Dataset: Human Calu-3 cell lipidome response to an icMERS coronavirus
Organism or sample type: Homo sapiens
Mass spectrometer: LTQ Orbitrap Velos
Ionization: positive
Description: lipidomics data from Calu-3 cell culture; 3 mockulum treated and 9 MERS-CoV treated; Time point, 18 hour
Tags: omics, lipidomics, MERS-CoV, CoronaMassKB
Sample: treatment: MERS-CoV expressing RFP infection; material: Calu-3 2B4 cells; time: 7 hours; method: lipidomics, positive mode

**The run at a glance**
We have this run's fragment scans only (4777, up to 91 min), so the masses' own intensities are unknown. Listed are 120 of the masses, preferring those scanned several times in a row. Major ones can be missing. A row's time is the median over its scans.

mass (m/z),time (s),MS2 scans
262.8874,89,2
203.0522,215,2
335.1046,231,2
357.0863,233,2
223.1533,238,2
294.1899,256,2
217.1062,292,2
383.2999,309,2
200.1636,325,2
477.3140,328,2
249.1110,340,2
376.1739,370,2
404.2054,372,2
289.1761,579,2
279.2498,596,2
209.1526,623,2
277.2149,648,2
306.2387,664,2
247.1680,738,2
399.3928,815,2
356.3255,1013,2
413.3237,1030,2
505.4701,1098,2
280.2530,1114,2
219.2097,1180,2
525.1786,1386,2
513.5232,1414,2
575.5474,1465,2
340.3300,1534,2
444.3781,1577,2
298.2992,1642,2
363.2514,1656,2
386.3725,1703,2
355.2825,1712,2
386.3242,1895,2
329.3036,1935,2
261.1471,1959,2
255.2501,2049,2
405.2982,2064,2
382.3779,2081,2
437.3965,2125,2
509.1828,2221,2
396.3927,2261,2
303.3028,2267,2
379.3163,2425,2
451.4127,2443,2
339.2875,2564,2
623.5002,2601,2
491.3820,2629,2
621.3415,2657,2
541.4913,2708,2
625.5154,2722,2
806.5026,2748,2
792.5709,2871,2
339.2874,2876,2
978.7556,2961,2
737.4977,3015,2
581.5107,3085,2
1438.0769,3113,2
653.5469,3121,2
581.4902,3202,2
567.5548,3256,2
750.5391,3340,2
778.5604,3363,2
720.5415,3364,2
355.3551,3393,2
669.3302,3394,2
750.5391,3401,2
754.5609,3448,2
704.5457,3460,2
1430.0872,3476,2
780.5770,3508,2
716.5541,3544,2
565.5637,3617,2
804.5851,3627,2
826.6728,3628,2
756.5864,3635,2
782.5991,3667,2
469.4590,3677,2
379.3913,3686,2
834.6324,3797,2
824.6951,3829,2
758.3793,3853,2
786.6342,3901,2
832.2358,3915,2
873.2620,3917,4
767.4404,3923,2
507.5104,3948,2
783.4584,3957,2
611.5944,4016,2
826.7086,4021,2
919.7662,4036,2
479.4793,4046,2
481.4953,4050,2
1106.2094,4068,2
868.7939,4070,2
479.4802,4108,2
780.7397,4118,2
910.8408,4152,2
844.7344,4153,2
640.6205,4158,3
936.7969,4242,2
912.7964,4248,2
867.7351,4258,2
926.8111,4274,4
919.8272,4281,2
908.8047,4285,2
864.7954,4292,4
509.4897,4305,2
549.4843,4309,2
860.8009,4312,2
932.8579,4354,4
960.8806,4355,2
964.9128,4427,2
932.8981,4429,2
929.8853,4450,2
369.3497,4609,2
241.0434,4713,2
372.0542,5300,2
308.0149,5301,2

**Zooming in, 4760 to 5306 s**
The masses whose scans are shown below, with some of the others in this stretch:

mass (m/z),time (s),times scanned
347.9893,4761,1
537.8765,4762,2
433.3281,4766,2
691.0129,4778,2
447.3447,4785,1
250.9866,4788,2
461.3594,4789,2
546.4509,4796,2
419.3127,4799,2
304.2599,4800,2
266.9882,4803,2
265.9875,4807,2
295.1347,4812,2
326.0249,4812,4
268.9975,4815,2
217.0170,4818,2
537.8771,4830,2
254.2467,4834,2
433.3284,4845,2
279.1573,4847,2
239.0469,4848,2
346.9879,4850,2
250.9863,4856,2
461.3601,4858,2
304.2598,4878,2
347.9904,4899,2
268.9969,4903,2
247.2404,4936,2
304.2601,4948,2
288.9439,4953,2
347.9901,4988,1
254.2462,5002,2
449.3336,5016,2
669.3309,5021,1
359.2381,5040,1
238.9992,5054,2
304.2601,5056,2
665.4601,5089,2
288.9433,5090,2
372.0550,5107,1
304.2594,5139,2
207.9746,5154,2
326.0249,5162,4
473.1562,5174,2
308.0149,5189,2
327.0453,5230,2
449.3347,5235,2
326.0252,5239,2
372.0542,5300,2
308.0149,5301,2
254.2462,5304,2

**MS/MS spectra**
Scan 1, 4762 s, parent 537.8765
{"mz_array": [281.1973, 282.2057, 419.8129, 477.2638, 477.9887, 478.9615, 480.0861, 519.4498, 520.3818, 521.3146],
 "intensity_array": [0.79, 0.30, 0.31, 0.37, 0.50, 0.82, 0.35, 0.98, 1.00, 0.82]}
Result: Likely inorganic or metal-containing ion. This scan alone may not settle the call. Confidence 0.78.

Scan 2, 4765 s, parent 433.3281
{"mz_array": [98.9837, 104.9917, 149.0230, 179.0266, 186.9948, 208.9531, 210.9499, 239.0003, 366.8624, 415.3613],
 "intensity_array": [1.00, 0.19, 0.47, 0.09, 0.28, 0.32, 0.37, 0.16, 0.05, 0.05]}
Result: Ion formula probably C27H45O4+. This scan alone may not settle the call. Some main peaks are unassigned, so the spectrum may be mixed.

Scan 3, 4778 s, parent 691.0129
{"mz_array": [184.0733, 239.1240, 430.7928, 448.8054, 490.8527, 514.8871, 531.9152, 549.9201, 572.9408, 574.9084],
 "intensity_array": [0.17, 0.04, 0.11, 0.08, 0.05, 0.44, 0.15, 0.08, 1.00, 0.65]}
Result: Likely inorganic or metal-containing ion. Confidence 0.80.

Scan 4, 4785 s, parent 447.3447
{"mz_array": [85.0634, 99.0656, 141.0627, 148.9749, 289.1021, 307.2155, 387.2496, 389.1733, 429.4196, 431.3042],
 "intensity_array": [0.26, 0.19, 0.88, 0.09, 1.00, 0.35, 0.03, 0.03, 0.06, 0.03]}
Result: Ion formula probably C28H47O4+. This scan alone may not settle the call. Some main peaks are unassigned, so the spectrum may be mixed.

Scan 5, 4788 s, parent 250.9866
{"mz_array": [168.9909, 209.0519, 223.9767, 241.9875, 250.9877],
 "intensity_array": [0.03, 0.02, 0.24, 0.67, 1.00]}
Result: Likely inorganic or metal-containing ion. Confidence 0.80.

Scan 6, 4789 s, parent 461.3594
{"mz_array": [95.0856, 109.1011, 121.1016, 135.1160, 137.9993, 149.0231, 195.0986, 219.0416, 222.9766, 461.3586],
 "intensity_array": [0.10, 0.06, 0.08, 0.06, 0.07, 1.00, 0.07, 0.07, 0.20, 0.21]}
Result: Likely formula C29H48O4 ([M+H]+, ion C29H49O4+). Confidence 0.74. Likely class: Benzene and substituted derivatives. This scan alone may not settle the call.
Fragment ions:
  461.3586 precursor
  149.0231 C8H5O3+
  135.1160 C10H15+
  121.1016 C9H13+
  109.1011 C8H13+
  95.0856 C7H11+
Chance of each structure for C29H48O4 [M+H]+:
  9% 1-O-decyl 2-O-undecyl benzene-1,2-dicarboxylate, CCCCCCCCCCCOC(=O)c1ccccc1C(=O)OCCCCCCCCCC
  5% 2-henicosoxycarbonylbenzoic acid, CCCCCCCCCCCCCCCCCCCCCOC(=O)c1ccccc1C(=O)O
  86% other

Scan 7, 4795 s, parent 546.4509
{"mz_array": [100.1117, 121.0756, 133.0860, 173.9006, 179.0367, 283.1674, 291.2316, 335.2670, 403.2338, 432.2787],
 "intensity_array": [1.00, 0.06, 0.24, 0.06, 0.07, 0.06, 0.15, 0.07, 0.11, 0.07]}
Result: Ion formula probably C34H60NO4+. This scan alone may not settle the call. Confidence 0.67.
Fragment ions:
  291.2316 C19H31O2+
  100.1117 C6H14N+

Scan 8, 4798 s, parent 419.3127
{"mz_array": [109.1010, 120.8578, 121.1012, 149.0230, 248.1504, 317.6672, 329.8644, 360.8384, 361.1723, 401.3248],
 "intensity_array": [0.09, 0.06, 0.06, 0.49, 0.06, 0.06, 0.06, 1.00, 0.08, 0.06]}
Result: Composition C26H43O4+; not identified further. This scan alone may not settle the call.

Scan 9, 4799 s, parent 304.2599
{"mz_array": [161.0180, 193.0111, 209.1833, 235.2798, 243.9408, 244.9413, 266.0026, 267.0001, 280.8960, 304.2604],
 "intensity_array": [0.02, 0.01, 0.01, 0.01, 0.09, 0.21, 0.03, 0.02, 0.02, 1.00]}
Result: Composition C18H35NNaO+; not identified further. This ion alone may not settle the call.

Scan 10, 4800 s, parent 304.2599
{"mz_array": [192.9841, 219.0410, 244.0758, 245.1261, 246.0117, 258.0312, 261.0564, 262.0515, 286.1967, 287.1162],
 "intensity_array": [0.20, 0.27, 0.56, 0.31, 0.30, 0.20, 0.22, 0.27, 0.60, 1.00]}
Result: Composition C18H35NNaO+; not identified further. This ion alone may not settle the call. Some main peaks are unassigned, so the spectrum may be mixed.

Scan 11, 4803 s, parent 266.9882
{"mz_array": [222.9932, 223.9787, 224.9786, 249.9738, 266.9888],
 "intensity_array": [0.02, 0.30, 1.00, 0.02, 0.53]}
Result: Likely inorganic or metal-containing ion. Confidence 0.80.

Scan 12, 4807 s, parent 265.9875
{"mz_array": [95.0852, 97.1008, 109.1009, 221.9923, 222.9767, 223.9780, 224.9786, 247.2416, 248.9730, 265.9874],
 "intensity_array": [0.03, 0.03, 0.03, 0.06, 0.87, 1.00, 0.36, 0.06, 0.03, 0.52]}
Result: Likely inorganic or metal-containing ion. Confidence 0.80.

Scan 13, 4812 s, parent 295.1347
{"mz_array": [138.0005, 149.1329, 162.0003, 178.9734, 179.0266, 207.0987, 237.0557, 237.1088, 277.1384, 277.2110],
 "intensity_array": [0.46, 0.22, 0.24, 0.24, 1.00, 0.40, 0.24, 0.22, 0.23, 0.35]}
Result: Fragments with one fitting formula: 149.1329 C11H17+.

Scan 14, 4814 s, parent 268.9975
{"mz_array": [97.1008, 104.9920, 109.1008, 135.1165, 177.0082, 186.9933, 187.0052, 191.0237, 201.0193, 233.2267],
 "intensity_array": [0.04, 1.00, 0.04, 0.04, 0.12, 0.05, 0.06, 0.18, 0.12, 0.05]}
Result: Reads as salt cluster ion (C6H9O6Na4+). This scan alone may not settle the call. Confidence 0.95.

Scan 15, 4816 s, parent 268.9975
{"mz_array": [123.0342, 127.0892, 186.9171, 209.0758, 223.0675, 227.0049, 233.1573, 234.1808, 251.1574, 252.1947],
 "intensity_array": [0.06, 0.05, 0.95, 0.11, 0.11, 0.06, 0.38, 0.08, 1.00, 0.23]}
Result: Reads as salt cluster ion (C6H9O6Na4+). This scan alone may not settle the call. Confidence 0.95.

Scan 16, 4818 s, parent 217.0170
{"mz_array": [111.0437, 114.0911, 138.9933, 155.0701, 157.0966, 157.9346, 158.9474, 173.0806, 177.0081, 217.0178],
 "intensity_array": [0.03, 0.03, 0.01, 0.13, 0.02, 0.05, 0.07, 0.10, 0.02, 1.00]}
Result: Fragments with one fitting formula: 111.0437 C6H7O2+.

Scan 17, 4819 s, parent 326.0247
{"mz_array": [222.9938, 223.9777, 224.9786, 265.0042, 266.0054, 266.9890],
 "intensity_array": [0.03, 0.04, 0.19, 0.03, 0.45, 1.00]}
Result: Formula candidates: C12H12N3O4S2+, score 0.89. If right, neutral C12H11N3O4S2, [M+H]+. If C12H12N3O4S2+: assigned ions: 266.9890 C10H7N2O3S2+, 266.0054 C10H8N3O2S2+, 224.9786 C8H5N2O2S2+. Losses from the precursor: C2H4O2 to 266.0054.

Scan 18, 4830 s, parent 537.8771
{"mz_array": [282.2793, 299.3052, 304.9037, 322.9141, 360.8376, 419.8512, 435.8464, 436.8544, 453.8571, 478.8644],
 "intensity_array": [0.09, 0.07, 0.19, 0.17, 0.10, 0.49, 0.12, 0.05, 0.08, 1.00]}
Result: Likely inorganic or metal-containing ion. Confidence 0.80.

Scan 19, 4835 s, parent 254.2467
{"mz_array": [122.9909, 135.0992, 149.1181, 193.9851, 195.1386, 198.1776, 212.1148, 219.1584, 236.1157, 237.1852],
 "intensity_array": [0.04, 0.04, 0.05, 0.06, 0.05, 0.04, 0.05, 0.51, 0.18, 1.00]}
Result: Composition C16H32NO+; not identified further. This scan alone may not settle the call. Some main peaks are unassigned, so the spectrum may be mixed.

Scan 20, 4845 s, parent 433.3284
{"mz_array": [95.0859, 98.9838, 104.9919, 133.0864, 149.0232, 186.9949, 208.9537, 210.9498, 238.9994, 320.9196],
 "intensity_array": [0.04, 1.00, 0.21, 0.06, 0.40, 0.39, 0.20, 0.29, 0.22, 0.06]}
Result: Ion formula probably C27H45O4+. This scan alone may not settle the call.

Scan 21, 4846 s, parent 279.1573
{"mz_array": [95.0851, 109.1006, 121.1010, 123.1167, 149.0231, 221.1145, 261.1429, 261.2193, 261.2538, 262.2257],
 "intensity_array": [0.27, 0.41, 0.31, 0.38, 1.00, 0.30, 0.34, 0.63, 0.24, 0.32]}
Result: Fragments with one fitting formula: 123.1167 C9H15+, 121.1010 C9H13+, 109.1006 C8H13+, 95.0851 C7H11+.

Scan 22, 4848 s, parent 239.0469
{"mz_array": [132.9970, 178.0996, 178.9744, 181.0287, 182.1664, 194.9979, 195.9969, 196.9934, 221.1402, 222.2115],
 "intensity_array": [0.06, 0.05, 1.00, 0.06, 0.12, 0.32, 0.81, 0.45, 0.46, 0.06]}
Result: Likely inorganic or metal-containing ion. This scan alone may not settle the call. Confidence 0.78.

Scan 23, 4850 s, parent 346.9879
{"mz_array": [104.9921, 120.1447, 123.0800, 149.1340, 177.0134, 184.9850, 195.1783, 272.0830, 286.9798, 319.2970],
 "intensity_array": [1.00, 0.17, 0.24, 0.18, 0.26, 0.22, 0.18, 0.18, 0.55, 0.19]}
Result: Fragments with one fitting formula: 123.0800 C8H11O+.

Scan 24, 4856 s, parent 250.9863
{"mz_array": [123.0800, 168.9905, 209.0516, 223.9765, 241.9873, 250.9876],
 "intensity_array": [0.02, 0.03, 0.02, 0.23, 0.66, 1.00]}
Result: Likely inorganic or metal-containing ion. Confidence 0.80.

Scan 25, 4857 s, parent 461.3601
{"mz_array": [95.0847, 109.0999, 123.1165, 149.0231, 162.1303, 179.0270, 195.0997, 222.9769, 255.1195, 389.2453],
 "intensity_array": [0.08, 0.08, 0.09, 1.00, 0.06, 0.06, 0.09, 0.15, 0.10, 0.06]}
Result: Ion formula probably C29H49O4+. This scan alone may not settle the call. Confidence 0.71.
Fragment ions:
  149.0231 C8H5O3+
  123.1165 C9H15+
  95.0847 C7H11+

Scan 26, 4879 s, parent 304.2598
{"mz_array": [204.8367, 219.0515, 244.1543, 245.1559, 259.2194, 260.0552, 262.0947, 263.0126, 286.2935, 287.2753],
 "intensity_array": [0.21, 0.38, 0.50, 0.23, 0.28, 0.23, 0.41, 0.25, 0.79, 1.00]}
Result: Ion formula probably C18H35NNaO+. This ion alone may not settle the call. Some main peaks are unassigned, so the spectrum may be mixed.

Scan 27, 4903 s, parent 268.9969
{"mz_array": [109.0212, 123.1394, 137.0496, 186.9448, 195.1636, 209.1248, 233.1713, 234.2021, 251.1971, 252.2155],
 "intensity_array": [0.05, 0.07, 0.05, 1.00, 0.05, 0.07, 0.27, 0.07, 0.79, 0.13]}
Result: Reads as salt cluster ion (C6H9O6Na4+). This scan alone may not settle the call. Confidence 0.95.

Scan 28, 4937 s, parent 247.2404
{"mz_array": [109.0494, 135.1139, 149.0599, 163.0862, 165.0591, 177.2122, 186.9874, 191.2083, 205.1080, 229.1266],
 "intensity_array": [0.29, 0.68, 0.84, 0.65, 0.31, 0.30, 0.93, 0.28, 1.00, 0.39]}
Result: Composition C18H31+; not identified further. This scan alone may not settle the call. Some main peaks are unassigned, so the spectrum may be mixed.

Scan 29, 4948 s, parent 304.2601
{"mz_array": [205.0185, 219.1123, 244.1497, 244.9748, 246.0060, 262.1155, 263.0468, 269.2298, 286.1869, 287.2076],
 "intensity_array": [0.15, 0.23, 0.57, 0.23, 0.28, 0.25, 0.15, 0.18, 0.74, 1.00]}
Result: Ion formula probably C18H35NNaO+. This ion alone may not settle the call. Some main peaks are unassigned, so the spectrum may be mixed.

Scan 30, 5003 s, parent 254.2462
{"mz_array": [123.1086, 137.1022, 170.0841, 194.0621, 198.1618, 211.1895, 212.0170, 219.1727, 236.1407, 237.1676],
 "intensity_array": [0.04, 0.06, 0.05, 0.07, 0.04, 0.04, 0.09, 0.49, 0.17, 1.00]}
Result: Composition C16H32NO+; not identified further. This scan alone may not settle the call. Some main peaks are unassigned, so the spectrum may be mixed.

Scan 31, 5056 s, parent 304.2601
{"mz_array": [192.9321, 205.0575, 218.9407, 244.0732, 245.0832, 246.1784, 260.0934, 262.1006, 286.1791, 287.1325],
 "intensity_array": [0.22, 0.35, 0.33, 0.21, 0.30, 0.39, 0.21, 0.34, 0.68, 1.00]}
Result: Ion formula probably C18H35NNaO+. This ion alone may not settle the call. Some main peaks are unassigned, so the spectrum may be mixed.

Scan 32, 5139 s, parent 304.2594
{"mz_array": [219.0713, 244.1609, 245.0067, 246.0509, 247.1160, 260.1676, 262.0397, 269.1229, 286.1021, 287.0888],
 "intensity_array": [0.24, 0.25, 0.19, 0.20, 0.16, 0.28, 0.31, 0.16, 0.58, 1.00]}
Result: Composition C18H35NNaO+; not identified further. This ion alone may not settle the call. Some main peaks are unassigned, so the spectrum may be mixed.

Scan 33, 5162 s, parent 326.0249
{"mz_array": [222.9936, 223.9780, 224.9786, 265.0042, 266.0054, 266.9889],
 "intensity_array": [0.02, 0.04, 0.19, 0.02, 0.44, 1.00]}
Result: Formula candidates: C12H12N3O4S2+, score 0.87. If right, neutral C12H11N3O4S2, [M+H]+. If C12H12N3O4S2+: peaks explained: 266.9889 C10H7N2O3S2+, 266.0054 C10H8N3O2S2+, 224.9786 C8H5N2O2S2+. Losses from the precursor: C2H4O2 to 266.0054.

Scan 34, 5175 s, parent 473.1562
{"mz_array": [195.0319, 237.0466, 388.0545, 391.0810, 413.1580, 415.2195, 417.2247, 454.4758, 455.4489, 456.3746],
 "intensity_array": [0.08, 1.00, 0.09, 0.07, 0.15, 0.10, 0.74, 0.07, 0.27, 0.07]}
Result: Ion formula probably C23H26ClN4O5+.

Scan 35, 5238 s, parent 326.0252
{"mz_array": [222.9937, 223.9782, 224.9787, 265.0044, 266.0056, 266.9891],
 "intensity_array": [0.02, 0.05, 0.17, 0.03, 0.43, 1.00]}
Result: Formula candidates: C14H7F3NO5+, score 0.34. Losses from the precursor: C2H4O2 to 266.0056.

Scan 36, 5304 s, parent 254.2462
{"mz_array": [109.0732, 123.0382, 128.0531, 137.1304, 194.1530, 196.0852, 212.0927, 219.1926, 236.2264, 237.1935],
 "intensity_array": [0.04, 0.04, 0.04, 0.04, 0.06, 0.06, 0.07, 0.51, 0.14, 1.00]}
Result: Composition C16H32NO+; not identified further. This scan alone may not settle the call. Some main peaks are unassigned, so the spectrum may be mixed.

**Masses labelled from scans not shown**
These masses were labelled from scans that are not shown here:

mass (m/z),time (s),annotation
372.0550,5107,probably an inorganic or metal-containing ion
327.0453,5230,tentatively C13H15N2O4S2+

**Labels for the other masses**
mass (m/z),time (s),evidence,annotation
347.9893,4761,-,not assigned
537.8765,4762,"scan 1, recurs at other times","probably an inorganic or metal-containing ion (perhaps background, or a peak's tail)"
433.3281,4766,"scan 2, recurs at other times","tentatively C27H45O4+ (the spectrum may be mixed) (perhaps background, or a peak's tail)"
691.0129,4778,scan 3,probably an inorganic or metal-containing ion
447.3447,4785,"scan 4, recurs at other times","tentatively C28H47O4+ (the spectrum may be mixed) (perhaps background, or a peak's tail)"
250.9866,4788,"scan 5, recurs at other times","probably an inorganic or metal-containing ion (perhaps background, or a peak's tail)"
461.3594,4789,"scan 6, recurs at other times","probably C29H48O4 [M+H]+ (perhaps background, or a peak's tail)"
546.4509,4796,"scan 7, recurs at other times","tentatively C34H60NO4+ (perhaps background, or a peak's tail)"
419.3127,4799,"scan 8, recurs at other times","probably C26H43O4+ (perhaps background, or a peak's tail)"
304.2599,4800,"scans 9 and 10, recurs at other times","probably C18H35NNaO+ (perhaps background, or a peak's tail)"
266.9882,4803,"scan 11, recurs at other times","probably an inorganic or metal-containing ion (perhaps background, or a peak's tail)"
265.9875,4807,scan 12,probably an inorganic or metal-containing ion
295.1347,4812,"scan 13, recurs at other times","not assigned (perhaps background, or a peak's tail)"
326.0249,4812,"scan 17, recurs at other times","not assigned (perhaps background, or a peak's tail)"
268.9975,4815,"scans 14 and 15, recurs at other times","probably a salt cluster ion (perhaps background, or a peak's tail)"
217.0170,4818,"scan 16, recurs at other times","not assigned (perhaps background, or a peak's tail)"
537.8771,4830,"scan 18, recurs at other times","probably an inorganic or metal-containing ion (perhaps background, or a peak's tail)"
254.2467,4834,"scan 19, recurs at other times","probably C16H32NO+ (the spectrum may be mixed) (perhaps background, or a peak's tail)"
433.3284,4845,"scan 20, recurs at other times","tentatively C27H45O4+ (perhaps background, or a peak's tail)"
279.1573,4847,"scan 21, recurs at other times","not assigned (perhaps background, or a peak's tail)"
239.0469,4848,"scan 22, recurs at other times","probably an inorganic or metal-containing ion (perhaps background, or a peak's tail)"
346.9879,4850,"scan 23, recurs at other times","not assigned (perhaps background, or a peak's tail)"
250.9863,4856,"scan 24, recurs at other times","probably an inorganic or metal-containing ion (perhaps background, or a peak's tail)"
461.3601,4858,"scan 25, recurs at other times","tentatively C29H49O4+ (perhaps background, or a peak's tail)"
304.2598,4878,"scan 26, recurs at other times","tentatively C18H35NNaO+ (the spectrum may be mixed) (perhaps background, or a peak's tail)"
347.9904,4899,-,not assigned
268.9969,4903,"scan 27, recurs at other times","probably a salt cluster ion (perhaps background, or a peak's tail)"
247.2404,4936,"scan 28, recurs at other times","probably C18H31+ (the spectrum may be mixed) (perhaps background, or a peak's tail)"
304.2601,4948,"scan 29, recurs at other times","tentatively C18H35NNaO+ (the spectrum may be mixed) (perhaps background, or a peak's tail)"
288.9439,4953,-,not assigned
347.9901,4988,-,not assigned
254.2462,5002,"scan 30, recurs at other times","probably C16H32NO+ (the spectrum may be mixed) (perhaps background, or a peak's tail)"
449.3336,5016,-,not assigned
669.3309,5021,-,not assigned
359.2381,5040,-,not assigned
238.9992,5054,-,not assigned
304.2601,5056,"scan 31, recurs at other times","tentatively C18H35NNaO+ (the spectrum may be mixed) (perhaps background, or a peak's tail)"
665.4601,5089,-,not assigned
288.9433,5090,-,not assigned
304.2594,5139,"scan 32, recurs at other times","probably C18H35NNaO+ (the spectrum may be mixed) (perhaps background, or a peak's tail)"
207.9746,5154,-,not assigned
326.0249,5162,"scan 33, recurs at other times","not assigned (perhaps background, or a peak's tail)"
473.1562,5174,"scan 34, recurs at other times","tentatively C23H26ClN4O5+ (perhaps background, or a peak's tail)"
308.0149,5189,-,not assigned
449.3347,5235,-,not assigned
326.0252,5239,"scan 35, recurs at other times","not assigned (perhaps background, or a peak's tail)"
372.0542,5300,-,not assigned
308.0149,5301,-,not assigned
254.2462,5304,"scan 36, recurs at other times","probably C16H32NO+ (the spectrum may be mixed) (perhaps background, or a peak's tail)"